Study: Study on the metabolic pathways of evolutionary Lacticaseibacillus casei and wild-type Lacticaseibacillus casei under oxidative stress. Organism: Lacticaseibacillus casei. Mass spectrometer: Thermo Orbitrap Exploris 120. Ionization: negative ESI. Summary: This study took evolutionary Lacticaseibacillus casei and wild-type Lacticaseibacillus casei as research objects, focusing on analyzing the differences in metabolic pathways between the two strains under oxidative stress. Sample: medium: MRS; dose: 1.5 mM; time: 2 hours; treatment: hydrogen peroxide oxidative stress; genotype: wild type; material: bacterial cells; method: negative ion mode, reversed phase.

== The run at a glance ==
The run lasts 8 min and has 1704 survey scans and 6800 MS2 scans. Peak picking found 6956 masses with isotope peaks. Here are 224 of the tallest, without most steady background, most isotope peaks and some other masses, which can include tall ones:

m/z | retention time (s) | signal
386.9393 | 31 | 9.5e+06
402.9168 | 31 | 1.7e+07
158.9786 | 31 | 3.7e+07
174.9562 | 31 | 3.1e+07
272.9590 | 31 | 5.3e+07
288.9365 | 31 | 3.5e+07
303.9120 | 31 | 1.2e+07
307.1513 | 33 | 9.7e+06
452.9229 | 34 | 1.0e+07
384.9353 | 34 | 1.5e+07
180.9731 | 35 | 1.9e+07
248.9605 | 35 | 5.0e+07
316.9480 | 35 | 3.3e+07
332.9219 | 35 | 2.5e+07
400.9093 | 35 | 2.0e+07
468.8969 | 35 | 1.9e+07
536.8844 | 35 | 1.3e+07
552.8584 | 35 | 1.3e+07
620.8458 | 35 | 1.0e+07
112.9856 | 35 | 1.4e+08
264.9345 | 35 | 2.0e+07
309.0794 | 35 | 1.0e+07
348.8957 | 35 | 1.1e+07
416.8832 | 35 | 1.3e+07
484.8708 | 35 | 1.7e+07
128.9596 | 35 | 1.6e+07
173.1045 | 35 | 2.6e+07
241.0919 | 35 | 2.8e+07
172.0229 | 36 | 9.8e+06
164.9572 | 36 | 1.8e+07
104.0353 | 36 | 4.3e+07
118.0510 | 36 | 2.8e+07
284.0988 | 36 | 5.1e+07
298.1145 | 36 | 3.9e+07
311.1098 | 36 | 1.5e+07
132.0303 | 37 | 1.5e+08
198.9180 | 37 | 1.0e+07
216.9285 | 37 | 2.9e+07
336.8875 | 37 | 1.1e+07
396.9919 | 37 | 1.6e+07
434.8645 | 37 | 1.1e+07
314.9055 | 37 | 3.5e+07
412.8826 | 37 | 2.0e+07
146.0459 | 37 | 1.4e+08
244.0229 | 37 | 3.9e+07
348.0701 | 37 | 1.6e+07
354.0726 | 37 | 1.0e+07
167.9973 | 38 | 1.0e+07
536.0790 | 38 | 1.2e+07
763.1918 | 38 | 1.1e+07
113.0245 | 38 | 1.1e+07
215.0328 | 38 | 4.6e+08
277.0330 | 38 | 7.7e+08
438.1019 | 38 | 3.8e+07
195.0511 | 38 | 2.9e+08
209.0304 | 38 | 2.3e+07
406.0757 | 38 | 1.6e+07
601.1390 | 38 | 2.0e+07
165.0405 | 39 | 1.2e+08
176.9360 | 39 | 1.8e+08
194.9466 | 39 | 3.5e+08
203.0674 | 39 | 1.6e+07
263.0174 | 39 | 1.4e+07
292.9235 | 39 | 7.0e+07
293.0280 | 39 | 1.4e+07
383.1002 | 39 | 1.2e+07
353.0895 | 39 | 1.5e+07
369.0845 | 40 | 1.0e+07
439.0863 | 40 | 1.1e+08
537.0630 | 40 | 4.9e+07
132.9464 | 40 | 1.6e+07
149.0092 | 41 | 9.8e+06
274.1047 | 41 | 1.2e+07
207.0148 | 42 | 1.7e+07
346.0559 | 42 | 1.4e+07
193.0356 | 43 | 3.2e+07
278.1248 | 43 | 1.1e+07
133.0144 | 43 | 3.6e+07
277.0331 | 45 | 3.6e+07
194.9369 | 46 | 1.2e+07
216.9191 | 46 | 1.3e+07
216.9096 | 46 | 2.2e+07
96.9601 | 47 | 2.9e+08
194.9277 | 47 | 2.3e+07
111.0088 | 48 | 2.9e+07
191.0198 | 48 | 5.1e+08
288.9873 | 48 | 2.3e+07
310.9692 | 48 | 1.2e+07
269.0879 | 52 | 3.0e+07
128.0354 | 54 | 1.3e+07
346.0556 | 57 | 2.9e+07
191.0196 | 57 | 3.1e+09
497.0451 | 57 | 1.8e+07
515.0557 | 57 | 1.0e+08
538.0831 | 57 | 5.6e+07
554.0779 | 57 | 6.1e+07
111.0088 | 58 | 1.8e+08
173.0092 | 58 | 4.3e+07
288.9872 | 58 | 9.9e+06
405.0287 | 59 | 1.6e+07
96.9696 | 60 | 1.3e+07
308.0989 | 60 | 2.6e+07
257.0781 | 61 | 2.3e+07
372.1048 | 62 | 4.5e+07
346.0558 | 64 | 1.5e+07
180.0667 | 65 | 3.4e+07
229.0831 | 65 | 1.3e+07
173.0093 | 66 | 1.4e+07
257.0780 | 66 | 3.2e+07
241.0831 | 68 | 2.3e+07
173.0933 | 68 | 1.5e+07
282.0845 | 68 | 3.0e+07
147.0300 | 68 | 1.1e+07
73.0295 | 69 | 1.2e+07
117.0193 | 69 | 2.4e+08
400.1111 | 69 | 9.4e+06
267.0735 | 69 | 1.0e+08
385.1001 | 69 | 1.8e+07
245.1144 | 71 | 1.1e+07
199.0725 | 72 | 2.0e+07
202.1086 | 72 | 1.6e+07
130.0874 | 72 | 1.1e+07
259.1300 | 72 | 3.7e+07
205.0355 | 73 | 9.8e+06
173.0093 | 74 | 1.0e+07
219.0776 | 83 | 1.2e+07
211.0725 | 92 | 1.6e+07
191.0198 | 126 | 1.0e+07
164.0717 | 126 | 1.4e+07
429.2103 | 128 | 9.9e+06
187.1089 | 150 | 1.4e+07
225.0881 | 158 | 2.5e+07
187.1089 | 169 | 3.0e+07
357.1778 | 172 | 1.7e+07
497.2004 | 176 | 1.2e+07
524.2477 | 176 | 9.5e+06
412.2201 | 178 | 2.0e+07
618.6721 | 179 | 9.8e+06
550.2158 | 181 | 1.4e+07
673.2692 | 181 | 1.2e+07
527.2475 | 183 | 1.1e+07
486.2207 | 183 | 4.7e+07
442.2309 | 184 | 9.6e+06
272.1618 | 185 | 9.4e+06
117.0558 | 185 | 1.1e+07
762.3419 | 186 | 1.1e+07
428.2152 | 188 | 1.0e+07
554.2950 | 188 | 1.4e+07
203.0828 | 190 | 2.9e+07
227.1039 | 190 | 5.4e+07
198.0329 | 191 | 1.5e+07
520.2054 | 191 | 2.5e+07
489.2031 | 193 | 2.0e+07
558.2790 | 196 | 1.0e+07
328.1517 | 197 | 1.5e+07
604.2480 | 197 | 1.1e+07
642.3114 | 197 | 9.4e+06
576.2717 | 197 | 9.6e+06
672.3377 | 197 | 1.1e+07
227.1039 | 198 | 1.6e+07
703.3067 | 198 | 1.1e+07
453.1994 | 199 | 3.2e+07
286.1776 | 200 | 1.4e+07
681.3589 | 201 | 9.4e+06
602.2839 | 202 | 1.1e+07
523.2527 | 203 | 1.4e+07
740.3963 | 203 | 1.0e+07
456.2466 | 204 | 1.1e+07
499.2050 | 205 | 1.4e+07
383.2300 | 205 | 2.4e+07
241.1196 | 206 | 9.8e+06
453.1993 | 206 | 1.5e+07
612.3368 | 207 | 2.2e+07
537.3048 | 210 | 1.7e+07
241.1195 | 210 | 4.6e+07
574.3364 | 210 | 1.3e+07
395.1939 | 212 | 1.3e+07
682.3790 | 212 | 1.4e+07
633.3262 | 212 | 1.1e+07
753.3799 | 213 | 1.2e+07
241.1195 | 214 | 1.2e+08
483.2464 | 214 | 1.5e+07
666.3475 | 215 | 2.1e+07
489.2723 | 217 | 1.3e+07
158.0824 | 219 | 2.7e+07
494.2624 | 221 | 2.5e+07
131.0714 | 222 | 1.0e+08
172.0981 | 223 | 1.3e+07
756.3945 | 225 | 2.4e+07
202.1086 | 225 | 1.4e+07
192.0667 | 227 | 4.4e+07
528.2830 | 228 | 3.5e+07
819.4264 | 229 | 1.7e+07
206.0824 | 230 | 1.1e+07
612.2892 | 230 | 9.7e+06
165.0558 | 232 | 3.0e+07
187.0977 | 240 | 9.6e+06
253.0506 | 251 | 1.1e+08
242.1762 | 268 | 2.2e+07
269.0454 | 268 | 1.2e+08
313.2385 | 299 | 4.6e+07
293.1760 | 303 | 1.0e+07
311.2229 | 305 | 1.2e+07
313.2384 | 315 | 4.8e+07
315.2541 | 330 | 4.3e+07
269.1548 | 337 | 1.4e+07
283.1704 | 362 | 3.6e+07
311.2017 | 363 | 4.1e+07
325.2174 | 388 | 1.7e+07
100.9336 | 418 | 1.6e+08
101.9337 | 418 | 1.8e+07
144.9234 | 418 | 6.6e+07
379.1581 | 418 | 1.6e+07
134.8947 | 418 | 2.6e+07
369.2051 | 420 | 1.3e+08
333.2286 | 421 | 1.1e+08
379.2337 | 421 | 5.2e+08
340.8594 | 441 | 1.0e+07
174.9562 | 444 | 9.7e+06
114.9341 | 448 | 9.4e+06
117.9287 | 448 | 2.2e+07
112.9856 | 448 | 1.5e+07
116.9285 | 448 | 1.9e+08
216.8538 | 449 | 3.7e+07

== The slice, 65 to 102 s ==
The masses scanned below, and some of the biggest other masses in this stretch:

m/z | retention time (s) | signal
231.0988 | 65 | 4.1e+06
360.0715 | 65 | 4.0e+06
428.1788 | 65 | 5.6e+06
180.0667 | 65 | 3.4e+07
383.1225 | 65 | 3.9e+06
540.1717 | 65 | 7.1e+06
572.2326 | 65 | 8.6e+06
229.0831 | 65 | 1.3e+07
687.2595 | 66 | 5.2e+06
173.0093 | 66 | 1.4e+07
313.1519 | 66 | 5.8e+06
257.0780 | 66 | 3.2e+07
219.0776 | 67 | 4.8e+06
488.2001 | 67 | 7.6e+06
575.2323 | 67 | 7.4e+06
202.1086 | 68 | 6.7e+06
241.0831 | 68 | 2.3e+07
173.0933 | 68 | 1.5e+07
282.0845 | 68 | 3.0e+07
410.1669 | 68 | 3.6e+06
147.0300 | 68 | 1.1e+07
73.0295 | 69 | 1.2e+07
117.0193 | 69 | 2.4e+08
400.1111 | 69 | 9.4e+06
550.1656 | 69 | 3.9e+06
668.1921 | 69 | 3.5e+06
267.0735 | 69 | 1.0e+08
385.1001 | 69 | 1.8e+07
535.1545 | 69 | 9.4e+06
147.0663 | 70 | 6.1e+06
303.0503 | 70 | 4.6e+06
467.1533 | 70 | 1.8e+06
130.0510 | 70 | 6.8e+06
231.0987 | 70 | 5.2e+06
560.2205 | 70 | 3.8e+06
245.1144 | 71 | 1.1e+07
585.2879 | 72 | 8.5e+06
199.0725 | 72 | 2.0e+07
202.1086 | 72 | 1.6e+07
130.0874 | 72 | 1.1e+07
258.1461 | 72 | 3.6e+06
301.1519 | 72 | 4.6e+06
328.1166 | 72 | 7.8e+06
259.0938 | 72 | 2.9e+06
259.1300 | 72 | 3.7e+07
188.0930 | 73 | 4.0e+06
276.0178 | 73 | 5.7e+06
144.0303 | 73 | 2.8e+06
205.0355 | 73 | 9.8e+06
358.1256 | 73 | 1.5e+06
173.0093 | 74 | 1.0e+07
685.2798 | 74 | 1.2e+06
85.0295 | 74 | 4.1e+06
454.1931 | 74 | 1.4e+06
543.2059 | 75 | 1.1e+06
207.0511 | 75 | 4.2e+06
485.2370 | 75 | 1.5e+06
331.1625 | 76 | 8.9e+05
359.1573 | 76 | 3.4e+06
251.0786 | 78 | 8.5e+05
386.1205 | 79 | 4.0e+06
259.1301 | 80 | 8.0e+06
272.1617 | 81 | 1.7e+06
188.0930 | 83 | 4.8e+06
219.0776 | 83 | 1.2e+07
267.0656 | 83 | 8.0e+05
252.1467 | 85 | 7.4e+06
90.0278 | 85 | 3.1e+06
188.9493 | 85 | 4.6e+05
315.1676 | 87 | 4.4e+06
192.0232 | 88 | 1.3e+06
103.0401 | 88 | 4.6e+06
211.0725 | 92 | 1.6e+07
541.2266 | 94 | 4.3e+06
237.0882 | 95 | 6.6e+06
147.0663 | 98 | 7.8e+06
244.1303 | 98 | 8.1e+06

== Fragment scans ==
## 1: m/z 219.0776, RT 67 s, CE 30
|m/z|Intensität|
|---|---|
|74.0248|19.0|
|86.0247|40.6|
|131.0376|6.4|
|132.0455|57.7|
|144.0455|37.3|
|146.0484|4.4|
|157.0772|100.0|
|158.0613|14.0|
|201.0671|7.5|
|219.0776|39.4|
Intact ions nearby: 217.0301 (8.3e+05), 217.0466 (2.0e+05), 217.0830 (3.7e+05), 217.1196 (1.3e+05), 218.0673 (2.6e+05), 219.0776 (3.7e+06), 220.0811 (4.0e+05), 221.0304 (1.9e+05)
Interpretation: Ion formula C11H11N2O3-; adduct and structure open.
Annotated peaks: m/z 74.0248 C2H4NO2-; m/z 86.0247 C3H4NO2-; m/z 132.0455 C8H6NO- loss of C3H5NO2; m/z 144.0455 C9H6NO- loss of C2H5NO2; m/z 157.0772 C10H9N2- loss of CH2O3; m/z 158.0613 C10H8NO- loss of CH3NO2; m/z 201.0671 C11H9N2O2- loss of H2O; m/z 219.0776 C11H11N2O3- precursor

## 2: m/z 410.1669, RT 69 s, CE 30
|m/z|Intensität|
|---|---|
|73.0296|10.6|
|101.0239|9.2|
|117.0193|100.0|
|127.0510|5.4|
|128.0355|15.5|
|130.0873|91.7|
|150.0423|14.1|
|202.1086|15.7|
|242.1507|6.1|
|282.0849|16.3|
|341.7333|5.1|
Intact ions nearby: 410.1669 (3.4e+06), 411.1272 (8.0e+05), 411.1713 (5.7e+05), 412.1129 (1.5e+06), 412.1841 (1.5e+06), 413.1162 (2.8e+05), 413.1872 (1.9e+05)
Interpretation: By mass alone: 130.0873 C6H12NO2-, 128.0355 C5H6NO3-, 127.0510 C5H7N2O2-, 117.0193 C4H5O4-, 73.0296 C3H5O2-. No confident formula. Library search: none.

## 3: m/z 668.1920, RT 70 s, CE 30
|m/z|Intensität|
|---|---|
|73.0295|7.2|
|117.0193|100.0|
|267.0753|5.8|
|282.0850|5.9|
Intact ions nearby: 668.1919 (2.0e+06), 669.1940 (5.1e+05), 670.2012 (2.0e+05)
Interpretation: By mass alone: 117.0193 C4H5O4-, 73.0295 C3H5O2-. No confident formula. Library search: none.

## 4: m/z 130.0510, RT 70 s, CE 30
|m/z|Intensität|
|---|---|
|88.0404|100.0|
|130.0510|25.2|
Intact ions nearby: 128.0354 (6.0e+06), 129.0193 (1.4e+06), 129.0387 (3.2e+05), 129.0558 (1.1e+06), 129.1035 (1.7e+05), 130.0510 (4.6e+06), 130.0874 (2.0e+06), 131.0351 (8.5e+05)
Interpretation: [M-H]- of C5H9NO3; best candidate, uncertain: N-acetylalanine, CC(=O)NC(C)C(=O)O.
Annotated peaks: m/z 88.0404 C3H6NO2- loss of C2H2O; m/z 130.0510 C5H8NO3- precursor
Candidates for C5H9NO3 [M-H]-, with the chance of each: N-acetylalanine, CC(=O)NC(C)C(=O)O, p=50%; N-Acetyl-beta-alanine, CC(=O)NCCC(=O)O, p=17%; other, p=33%

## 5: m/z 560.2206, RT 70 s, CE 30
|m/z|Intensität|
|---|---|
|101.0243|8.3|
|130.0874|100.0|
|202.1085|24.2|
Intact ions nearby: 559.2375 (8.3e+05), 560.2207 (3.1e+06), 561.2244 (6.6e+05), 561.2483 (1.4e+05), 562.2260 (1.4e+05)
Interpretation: By mass alone: 130.0874 C6H12NO2-, 101.0243 C4H5O3-. No confident formula. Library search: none.

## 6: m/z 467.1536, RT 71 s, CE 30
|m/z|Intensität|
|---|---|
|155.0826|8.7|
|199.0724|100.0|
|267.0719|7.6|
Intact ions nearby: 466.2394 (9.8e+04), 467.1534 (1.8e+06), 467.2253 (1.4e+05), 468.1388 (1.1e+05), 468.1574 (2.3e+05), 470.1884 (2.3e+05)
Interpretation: Candidate ion formulas, none certain: C18H23N6O9-, score 0.76. If right, neutral C18H24N6O9, [M-H]-. Under C18H23N6O9-: assigned ions: 267.0719 C9H15O9-, 199.0724 C8H11N2O4-, 155.0826 C7H11N2O2-. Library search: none.

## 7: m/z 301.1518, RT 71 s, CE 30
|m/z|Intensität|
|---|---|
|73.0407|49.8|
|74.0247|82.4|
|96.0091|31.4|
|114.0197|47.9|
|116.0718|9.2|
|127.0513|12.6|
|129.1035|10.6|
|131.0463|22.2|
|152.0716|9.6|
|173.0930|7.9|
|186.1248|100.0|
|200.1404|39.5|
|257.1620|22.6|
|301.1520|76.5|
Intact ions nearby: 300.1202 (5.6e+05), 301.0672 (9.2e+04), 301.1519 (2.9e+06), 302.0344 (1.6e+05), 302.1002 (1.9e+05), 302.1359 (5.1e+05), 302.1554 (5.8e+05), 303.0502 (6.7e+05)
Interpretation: Ion C12H21N4O5-, likely [M-H]- of C12H22N4O5; structure open.
Annotated peaks: m/z 73.0407 C2H5N2O-; m/z 74.0247 C2H4NO2-; m/z 96.0091 C4H2NO2-; m/z 114.0197 C4H4NO3-; m/z 116.0718 C5H10NO2-; m/z 127.0513 C5H7N2O2-; m/z 129.1035 C6H13N2O-; m/z 131.0463 C4H7N2O3-; m/z 152.0716 C8H10NO2-; m/z 173.0930 C7H13N2O3-; m/z 186.1248 C8H16N3O2-; m/z 200.1404 C9H18N3O2-; m/z 257.1620 C11H21N4O3- loss of CO2; m/z 301.1520 C12H21N4O5- precursor

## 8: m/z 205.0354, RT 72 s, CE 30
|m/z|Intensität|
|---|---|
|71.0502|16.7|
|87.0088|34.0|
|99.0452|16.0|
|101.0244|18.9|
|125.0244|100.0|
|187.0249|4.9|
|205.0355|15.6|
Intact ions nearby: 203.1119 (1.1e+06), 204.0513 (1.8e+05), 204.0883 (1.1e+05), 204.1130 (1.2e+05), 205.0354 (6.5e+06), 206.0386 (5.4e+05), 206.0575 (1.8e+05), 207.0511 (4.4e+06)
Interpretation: Level 2: 2-methylcitrate | C7H10O7 | [M-H]- | CC(C(=O)O)C(O)(CC(=O)O)C(=O)O.
Annotated peaks: m/z 71.0502 C4H7O-; m/z 87.0088 C3H3O3-; m/z 99.0452 C5H7O2-; m/z 101.0244 C4H5O3-; m/z 125.0244 C6H5O3- loss of CH4O4; m/z 187.0249 C7H7O6- loss of H2O; m/z 205.0355 C7H9O7- precursor

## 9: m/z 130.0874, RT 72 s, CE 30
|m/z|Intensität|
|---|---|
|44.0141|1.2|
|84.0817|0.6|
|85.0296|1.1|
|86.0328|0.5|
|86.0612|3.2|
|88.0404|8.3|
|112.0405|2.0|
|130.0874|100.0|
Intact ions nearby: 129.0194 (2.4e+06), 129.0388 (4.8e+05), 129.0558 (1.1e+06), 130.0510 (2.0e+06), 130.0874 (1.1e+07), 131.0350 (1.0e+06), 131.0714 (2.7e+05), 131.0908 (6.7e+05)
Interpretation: Ion formula C6H12NO2-; adduct and structure open.
Annotated peaks: m/z 44.0141 CH2NO- loss of C5H10O; m/z 84.0817 C5H10N- loss of CH2O2; m/z 85.0296 C4H5O2- loss of C2H7N; m/z 86.0612 C4H8NO- loss of C2H4O; m/z 88.0404 C3H6NO2- loss of C3H6; m/z 130.0874 C6H12NO2- precursor

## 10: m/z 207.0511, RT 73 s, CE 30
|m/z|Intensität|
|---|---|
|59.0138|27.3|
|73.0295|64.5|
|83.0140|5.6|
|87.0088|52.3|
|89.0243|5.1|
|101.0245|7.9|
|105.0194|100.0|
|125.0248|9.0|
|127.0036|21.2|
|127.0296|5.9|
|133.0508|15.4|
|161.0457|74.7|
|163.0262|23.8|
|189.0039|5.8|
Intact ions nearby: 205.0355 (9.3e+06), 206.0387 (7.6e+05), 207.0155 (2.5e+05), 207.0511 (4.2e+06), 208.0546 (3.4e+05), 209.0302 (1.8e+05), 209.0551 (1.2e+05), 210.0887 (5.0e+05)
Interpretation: Ion formula C7H11O7-; adduct and structure open.
Annotated peaks: m/z 59.0138 C2H3O2-; m/z 73.0295 C3H5O2-; m/z 83.0140 C4H3O2-; m/z 87.0088 C3H3O3-; m/z 89.0243 C3H5O3-; m/z 101.0245 C4H5O3-; m/z 105.0194 C3H5O4-; m/z 125.0248 C6H5O3-; m/z 127.0036 C5H3O4-; m/z 133.0508 C5H9O4- loss of C2H2O3; m/z 161.0457 C6H9O5- loss of CH2O2

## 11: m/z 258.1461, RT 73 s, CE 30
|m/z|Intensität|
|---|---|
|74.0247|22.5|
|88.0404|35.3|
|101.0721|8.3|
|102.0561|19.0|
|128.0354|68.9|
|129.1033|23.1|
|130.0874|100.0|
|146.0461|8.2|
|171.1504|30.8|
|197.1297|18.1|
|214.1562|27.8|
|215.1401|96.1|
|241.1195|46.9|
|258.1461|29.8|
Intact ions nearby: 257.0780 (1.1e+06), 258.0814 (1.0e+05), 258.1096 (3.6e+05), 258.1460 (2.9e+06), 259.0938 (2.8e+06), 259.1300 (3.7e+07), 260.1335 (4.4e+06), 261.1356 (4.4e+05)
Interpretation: Ion formula C11H20N3O4-; adduct and structure open.
Annotated peaks: m/z 74.0247 C2H4NO2-; m/z 88.0404 C3H6NO2-; m/z 101.0721 C4H9N2O-; m/z 102.0561 C4H8NO2-; m/z 128.0354 C5H6NO3-; m/z 129.1033 C6H13N2O-; m/z 130.0874 C6H12NO2-; m/z 146.0461 C5H8NO4-; m/z 171.1504 C9H19N2O- loss of C2HNO3; m/z 197.1297 C10H17N2O2- loss of CH3NO2; m/z 214.1562 C10H20N3O2- loss of CO2; m/z 215.1401 C10H19N2O3- loss of HNCO; m/z 241.1195 C11H17N2O4- loss of NH3; m/z 258.1461 C11H20N3O4- precursor

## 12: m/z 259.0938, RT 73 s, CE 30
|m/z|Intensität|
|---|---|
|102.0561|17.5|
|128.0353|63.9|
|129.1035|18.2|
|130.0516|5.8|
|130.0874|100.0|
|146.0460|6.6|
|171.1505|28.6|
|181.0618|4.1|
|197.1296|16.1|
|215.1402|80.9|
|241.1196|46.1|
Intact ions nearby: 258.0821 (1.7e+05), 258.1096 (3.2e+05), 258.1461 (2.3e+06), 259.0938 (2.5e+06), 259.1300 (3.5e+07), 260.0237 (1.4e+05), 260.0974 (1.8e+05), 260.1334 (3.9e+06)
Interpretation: Ion C10H15N2O6-, likely [M-H]- of C10H16N2O6; structure open.
Annotated peaks: m/z 102.0561 C4H8NO2-; m/z 128.0353 C5H6NO3-; m/z 129.1035 C6H13N2O-; m/z 130.0516 C5H8NO3-; m/z 130.0874 C6H12NO2-; m/z 146.0460 C5H8NO4-; m/z 181.0618 C8H9N2O3- loss of C2H6O3

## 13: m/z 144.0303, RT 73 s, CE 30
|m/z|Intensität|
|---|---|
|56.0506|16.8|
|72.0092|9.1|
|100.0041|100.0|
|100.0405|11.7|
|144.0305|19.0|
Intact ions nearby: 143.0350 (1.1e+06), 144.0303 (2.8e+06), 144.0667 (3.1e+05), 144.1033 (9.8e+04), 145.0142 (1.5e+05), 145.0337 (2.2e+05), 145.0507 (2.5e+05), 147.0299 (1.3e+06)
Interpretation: Ion formula C5H6NO4-; adduct and structure open.
Annotated peaks: m/z 56.0506 C3H6N- loss of C2O4; m/z 72.0092 C2H2NO2- loss of C3H4O2; m/z 100.0041 C3H2NO3- loss of C2H4O; m/z 100.0405 C4H6NO2- loss of CO2; m/z 144.0305 C5H6NO4- precursor

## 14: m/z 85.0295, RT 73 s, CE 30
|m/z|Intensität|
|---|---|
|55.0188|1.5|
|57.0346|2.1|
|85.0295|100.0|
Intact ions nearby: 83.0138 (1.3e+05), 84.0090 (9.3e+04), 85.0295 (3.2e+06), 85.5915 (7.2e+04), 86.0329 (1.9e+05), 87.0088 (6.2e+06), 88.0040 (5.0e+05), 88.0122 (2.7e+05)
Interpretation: Ion C4H5O2-, likely [M-H]- of C4H6O2; structure open.
Annotated peaks: m/z 55.0188 C3H3O- loss of CH2O; m/z 57.0346 C3H5O- loss of CO; m/z 85.0295 C4H5O2- precursor
Candidates for C4H6O2 [M-H]-, with the chance of each: Methacrylic acid, C=C(C)C(=O)O, p=33%; Crotonic acid, CC=CC(=O)O, p=14%; other, p=53%

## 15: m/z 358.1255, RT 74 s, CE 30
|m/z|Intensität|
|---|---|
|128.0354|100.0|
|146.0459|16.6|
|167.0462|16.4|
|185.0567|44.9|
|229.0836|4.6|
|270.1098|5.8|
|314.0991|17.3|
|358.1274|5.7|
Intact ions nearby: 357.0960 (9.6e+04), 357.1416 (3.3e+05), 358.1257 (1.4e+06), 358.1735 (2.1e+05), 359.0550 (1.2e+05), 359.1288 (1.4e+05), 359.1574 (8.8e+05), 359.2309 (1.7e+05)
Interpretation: Ion C14H20N3O8-, likely [M-H]- of C14H21N3O8; structure open.
Annotated peaks: m/z 128.0354 C5H6NO3-; m/z 146.0459 C5H8NO4-; m/z 167.0462 C7H7N2O3-; m/z 185.0567 C7H9N2O4-; m/z 229.0836 C9H13N2O5-; m/z 270.1098 C11H16N3O5- loss of C3H4O3; m/z 314.0991 C12H16N3O7- loss of C2H4O; m/z 358.1274 C14H20N3O8- precursor
Candidates for C14H21N3O8 [M-H]-, with the chance of each: CC(O)C(NC(=O)C1CCC(=O)N1)C(=O)NC(CCC(=O)O)C(=O)O (in silico), p=19%; other, p=81%

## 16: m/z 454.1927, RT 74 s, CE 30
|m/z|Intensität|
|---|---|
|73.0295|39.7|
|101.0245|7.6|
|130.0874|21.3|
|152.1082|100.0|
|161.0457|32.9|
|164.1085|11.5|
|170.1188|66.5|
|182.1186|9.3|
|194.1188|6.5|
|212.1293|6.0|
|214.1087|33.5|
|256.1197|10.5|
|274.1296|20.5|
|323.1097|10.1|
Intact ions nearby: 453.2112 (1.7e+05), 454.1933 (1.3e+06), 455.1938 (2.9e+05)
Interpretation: Ion formula C18H32NO12-; adduct and structure open.
Annotated peaks: m/z 73.0295 C3H5O2-; m/z 101.0245 C4H5O3-; m/z 130.0874 C6H12NO2-; m/z 152.1082 C9H14NO-; m/z 161.0457 C6H9O5-; m/z 164.1085 C10H14NO-; m/z 170.1188 C9H16NO2-; m/z 182.1186 C10H16NO2-; m/z 194.1188 C11H16NO2-; m/z 212.1293 C11H18NO3-; m/z 214.1087 C10H16NO4-; m/z 256.1197 C12H18NO5-; m/z 274.1296 C12H20NO6-

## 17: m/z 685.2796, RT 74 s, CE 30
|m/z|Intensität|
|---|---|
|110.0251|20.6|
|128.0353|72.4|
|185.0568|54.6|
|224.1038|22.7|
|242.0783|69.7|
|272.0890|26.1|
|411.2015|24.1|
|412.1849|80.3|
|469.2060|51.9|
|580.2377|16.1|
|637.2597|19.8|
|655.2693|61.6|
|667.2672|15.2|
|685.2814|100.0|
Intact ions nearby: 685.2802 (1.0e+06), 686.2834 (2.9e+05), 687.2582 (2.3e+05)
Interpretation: Losses from the precursor: CH2O to 655.2693. By mass alone: 128.0353 C5H6NO3-, 110.0251 C5H4NO2-. Candidate ion formulas, none certain: C27H49N4O12S2-, score 0.19. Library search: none.

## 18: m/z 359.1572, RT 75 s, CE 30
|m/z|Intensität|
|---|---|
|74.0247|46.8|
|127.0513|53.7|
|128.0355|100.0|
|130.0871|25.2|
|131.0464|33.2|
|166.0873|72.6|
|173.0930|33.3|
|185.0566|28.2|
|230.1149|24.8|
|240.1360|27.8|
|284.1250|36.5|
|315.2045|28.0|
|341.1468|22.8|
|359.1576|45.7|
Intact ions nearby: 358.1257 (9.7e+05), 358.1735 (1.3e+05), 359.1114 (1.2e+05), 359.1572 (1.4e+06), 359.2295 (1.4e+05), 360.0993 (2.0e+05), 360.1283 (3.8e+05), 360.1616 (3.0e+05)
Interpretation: Ion formula C14H23N4O7-; adduct and structure open.
Annotated peaks: m/z 74.0247 C2H4NO2-; m/z 127.0513 C5H7N2O2-; m/z 128.0355 C5H6NO3-; m/z 130.0871 C6H12NO2-; m/z 131.0464 C4H7N2O3-; m/z 166.0873 C9H12NO2-; m/z 173.0930 C7H13N2O3-; m/z 185.0566 C7H9N2O4-; m/z 230.1149 C9H16N3O4-; m/z 240.1360 C11H18N3O3-; m/z 284.1250 C12H18N3O5- loss of C2H5NO2; m/z 341.1468 C14H21N4O6- loss of H2O; m/z 359.1576 C14H23N4O7- precursor

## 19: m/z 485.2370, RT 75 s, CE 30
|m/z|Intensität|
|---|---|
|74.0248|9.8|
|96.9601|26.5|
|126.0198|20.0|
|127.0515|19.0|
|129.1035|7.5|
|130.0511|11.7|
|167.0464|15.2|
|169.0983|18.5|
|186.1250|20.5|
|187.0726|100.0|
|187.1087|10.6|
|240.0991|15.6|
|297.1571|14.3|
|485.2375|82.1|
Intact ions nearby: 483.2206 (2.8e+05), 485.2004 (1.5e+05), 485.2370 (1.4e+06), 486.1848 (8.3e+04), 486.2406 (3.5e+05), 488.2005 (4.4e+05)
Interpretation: Ion C20H33N6O8-, likely [M-H]- of C20H34N6O8; structure open. Class: Carboxylic acids and derivatives.
Annotated peaks: m/z 74.0248 C2H4NO2-; m/z 126.0198 C5H4NO3-; m/z 127.0515 C5H7N2O2-; m/z 129.1035 C6H13N2O-; m/z 130.0511 C5H8NO3-; m/z 167.0464 C7H7N2O3-; m/z 169.0983 C8H13N2O2-; m/z 186.1250 C8H16N3O2-; m/z 187.0726 C7H11N2O4-; m/z 187.1087 C8H15N2O3-; m/z 240.0991 C10H14N3O4-; m/z 297.1571 C13H21N4O4-; m/z 485.2375 C20H33N6O8- precursor

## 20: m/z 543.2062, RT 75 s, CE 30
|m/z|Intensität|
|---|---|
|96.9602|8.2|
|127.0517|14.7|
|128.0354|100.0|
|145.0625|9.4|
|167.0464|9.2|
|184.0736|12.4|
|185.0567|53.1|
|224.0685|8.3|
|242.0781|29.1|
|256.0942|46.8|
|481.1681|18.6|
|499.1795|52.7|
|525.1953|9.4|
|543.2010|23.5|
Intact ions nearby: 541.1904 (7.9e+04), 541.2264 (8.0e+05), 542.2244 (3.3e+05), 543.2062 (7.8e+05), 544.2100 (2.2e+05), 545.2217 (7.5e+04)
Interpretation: By mass alone: 128.0354 C5H6NO3-, 127.0517 C5H7N2O2-. Candidate ion formulas, none certain: C21H31N6O11-, score 0.47. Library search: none.

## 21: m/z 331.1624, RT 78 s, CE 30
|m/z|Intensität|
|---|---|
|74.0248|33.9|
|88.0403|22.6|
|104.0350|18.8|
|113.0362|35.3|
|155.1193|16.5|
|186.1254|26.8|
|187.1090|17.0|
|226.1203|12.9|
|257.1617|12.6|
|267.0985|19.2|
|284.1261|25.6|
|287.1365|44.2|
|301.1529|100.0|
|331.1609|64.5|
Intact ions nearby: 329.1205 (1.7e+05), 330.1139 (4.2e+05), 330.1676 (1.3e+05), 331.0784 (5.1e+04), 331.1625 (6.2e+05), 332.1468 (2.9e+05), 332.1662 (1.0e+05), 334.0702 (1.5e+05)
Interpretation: Ion C13H23N4O6-, likely [M-H]- of C13H24N4O6; structure open.
Annotated peaks: m/z 74.0248 C2H4NO2-; m/z 88.0403 C3H6NO2-; m/z 104.0350 C3H6NO3-; m/z 113.0362 C4H5N2O2-; m/z 155.1193 C8H15N2O-; m/z 186.1254 C8H16N3O2-; m/z 187.1090 C8H15N2O3-; m/z 226.1203 C10H16N3O3-; m/z 257.1617 C11H21N4O3- loss of C2H2O3; m/z 267.0985 C12H15N2O5-; m/z 284.1261 C12H18N3O5- loss of CH5NO; m/z 287.1365 C11H19N4O5- loss of C2H4O; m/z 331.1609 C13H23N4O6- precursor

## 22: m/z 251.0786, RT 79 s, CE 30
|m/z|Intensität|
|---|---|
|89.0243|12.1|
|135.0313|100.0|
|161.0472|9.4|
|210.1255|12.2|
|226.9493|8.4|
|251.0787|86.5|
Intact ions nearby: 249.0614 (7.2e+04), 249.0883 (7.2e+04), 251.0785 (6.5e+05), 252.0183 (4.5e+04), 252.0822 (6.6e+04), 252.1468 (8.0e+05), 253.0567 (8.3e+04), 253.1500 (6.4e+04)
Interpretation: [M-H]- of C10H12N4O4; best candidate, uncertain: Deoxyinosine, O=c1[nH]cnc2c1ncn2C1CC(O)C(CO)O1.
Annotated peaks: m/z 89.0243 C3H5O3-; m/z 135.0313 C5H3N4O-; m/z 161.0472 C7H5N4O- loss of C3H6O3; m/z 251.0787 C10H11N4O4- precursor
Candidates for C10H12N4O4 [M-H]-, with the chance of each: Deoxyinosine, O=c1[nH]cnc2c1ncn2C1CC(O)C(CO)O1, p=60%; 1-[4-hydroxy-5-(hydroxymethyl)oxolan-2-yl]-7H-purin-6-one, O=c1c2[nH]cnc2ncn1C1CC(O)C(CO)O1, p=3%; other, p=37%

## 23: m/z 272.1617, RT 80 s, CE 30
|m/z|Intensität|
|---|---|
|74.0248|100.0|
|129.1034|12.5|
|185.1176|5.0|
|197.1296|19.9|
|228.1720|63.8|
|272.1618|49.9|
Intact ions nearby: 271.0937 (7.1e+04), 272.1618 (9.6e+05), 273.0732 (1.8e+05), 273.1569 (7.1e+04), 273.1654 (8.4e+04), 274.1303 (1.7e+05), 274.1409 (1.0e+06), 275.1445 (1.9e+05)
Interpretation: Tentatively Val-Val-Gly, CC(C)C(N)C(=O)NC(C(=O)NCC(=O)O)C(C)C or a related isomer (C12H23N3O4, [M-H]-).
Annotated peaks: m/z 74.0248 C2H4NO2-; m/z 129.1034 C6H13N2O-; m/z 185.1176 C10H17O3- loss of C2H5N3O; m/z 197.1296 C10H17N2O2- loss of C2H5NO2; m/z 228.1720 C11H22N3O2- loss of CO2; m/z 272.1618 C12H22N3O4- precursor

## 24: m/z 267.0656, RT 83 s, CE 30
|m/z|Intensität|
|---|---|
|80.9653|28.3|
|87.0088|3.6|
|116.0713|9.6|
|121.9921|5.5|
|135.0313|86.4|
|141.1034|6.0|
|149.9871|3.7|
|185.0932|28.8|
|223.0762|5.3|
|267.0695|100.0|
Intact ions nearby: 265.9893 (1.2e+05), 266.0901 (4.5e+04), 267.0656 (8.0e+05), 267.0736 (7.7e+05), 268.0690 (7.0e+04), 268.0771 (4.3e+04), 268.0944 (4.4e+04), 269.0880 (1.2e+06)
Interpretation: By mass alone: 141.1034 C7H13N2O-, 135.0313 C5H3N4O-. No confident formula. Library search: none.

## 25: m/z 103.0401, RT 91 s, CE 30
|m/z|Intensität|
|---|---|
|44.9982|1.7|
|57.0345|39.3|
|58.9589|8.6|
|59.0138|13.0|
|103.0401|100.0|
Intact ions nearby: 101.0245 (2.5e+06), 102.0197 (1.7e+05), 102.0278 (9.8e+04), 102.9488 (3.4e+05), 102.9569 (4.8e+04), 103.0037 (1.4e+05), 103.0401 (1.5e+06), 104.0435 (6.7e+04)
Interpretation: Ion formula C4H7O3-; adduct and structure open. A better scan would help confirm this.
Annotated peaks: m/z 44.9982 CHO2- loss of C3H6O; m/z 57.0345 C3H5O- loss of CH2O2; m/z 59.0138 C2H3O2- loss of C2H4O; m/z 103.0401 C4H7O3- precursor

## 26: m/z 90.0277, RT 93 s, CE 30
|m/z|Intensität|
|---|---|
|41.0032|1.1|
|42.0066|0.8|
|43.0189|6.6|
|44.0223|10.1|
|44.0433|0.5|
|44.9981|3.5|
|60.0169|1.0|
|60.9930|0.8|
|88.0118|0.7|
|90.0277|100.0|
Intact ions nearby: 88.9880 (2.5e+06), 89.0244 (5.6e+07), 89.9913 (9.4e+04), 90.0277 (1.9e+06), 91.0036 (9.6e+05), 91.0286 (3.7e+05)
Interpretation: Ion formula C3H5O3-; adduct and structure open. What was isolated is the M+1 isotope of that ion.

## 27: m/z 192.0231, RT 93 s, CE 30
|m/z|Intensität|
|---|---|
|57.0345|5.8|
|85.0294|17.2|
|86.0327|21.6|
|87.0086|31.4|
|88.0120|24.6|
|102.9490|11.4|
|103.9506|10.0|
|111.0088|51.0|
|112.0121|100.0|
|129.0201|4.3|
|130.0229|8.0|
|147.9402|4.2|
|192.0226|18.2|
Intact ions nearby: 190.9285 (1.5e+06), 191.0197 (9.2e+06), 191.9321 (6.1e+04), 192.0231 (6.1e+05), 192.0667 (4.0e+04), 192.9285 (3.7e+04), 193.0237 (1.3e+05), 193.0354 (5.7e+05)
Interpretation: Ion formula C6H7O7-; adduct and structure open. What was isolated is the M+1 isotope of that ion.

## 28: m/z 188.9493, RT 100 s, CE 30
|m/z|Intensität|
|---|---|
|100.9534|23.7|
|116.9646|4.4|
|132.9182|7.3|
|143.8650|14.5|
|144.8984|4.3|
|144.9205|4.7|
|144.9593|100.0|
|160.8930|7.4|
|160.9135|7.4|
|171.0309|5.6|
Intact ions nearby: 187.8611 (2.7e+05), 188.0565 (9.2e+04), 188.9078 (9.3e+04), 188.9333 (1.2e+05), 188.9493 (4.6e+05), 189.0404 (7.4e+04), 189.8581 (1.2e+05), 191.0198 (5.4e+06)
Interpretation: Reads as inorganic or metal-containing ion.

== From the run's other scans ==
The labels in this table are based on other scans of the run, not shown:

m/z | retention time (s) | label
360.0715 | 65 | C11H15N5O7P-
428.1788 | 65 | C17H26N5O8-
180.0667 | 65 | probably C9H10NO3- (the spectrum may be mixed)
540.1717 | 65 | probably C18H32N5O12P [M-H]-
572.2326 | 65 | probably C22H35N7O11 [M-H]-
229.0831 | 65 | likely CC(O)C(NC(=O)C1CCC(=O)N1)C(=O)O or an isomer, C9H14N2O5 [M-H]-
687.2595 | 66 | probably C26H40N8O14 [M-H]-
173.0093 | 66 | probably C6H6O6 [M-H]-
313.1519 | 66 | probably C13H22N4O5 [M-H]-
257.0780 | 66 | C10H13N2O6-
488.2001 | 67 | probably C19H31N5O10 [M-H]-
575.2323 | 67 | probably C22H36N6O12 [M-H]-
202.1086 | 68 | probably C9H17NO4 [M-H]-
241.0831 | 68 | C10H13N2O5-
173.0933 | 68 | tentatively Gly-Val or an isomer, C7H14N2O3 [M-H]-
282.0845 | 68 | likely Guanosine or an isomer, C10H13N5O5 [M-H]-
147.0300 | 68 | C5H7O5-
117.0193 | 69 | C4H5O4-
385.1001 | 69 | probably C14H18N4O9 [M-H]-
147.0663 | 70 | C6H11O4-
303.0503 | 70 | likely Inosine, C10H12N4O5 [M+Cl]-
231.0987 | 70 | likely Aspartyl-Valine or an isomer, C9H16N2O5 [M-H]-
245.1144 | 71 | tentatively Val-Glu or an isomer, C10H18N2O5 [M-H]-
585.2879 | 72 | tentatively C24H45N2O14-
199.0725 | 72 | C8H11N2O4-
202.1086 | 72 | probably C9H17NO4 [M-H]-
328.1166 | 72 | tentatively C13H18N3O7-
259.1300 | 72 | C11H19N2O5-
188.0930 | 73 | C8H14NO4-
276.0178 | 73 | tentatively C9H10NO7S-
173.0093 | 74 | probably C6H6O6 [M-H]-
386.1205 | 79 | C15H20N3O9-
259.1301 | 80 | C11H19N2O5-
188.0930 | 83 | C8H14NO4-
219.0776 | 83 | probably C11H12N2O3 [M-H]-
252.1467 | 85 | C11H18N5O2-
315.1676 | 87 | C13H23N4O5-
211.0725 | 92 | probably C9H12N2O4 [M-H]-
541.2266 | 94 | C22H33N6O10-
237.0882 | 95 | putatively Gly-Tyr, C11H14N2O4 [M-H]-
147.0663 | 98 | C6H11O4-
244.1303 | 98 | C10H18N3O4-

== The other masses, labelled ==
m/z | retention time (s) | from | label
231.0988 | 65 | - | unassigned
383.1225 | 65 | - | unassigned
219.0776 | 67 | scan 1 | C11H11N2O3-
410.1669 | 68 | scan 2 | unassigned
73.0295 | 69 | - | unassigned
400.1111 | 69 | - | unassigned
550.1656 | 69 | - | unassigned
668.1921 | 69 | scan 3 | unassigned
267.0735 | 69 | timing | probably [M-H]- of the molecule that gives 303.0503 (likely Inosine)
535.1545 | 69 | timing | probably [2M-H]- of the molecule that gives 303.0503 (likely Inosine)
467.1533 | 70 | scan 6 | unassigned
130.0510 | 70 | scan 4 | tentatively N-acetylalanine, C5H9NO3 [M-H]-
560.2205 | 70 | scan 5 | unassigned
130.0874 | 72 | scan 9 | C6H12NO2-
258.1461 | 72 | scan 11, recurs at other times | C11H20N3O4- (perhaps background, or a peak's tail)
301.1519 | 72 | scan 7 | probably C12H22N4O5 [M-H]-
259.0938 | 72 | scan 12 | probably C10H16N2O6 [M-H]-
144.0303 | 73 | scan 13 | C5H6NO4-
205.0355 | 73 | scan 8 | putatively 2-methylcitrate, C7H10O7 [M-H]-
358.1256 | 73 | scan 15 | probably C14H21N3O8 [M-H]-
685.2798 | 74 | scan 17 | unassigned
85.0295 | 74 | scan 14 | probably C4H6O2 [M-H]-
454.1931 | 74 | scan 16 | C18H32NO12-
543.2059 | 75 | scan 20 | unassigned
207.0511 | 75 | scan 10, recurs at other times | C7H11O7- (perhaps background, or a peak's tail)
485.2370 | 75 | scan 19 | probably C20H34N6O8 [M-H]-
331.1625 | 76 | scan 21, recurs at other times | probably C13H24N4O6 [M-H]- (perhaps background, or a peak's tail)
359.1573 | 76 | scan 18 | C14H23N4O7-
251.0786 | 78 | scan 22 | tentatively Deoxyinosine, C10H12N4O4 [M-H]-
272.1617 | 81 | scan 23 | tentatively Val-Val-Gly or an isomer, C12H23N3O4 [M-H]-
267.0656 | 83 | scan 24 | unassigned
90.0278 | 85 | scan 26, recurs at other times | perhaps an isotope peak of C3H5O3- (perhaps background, or a peak's tail)
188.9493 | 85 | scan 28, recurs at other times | probably an inorganic or metal-containing ion (perhaps background, or a peak's tail)
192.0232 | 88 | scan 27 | perhaps an isotope peak of C6H7O7-
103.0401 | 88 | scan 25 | probably C4H7O3-

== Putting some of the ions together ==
- At 70 s, 3 masses probably come from one molecule, likely Inosine (C10H12N4O5): 303.0503 [M+Cl]-, 267.0735 [M-H]- and 535.1545 [2M-H]-.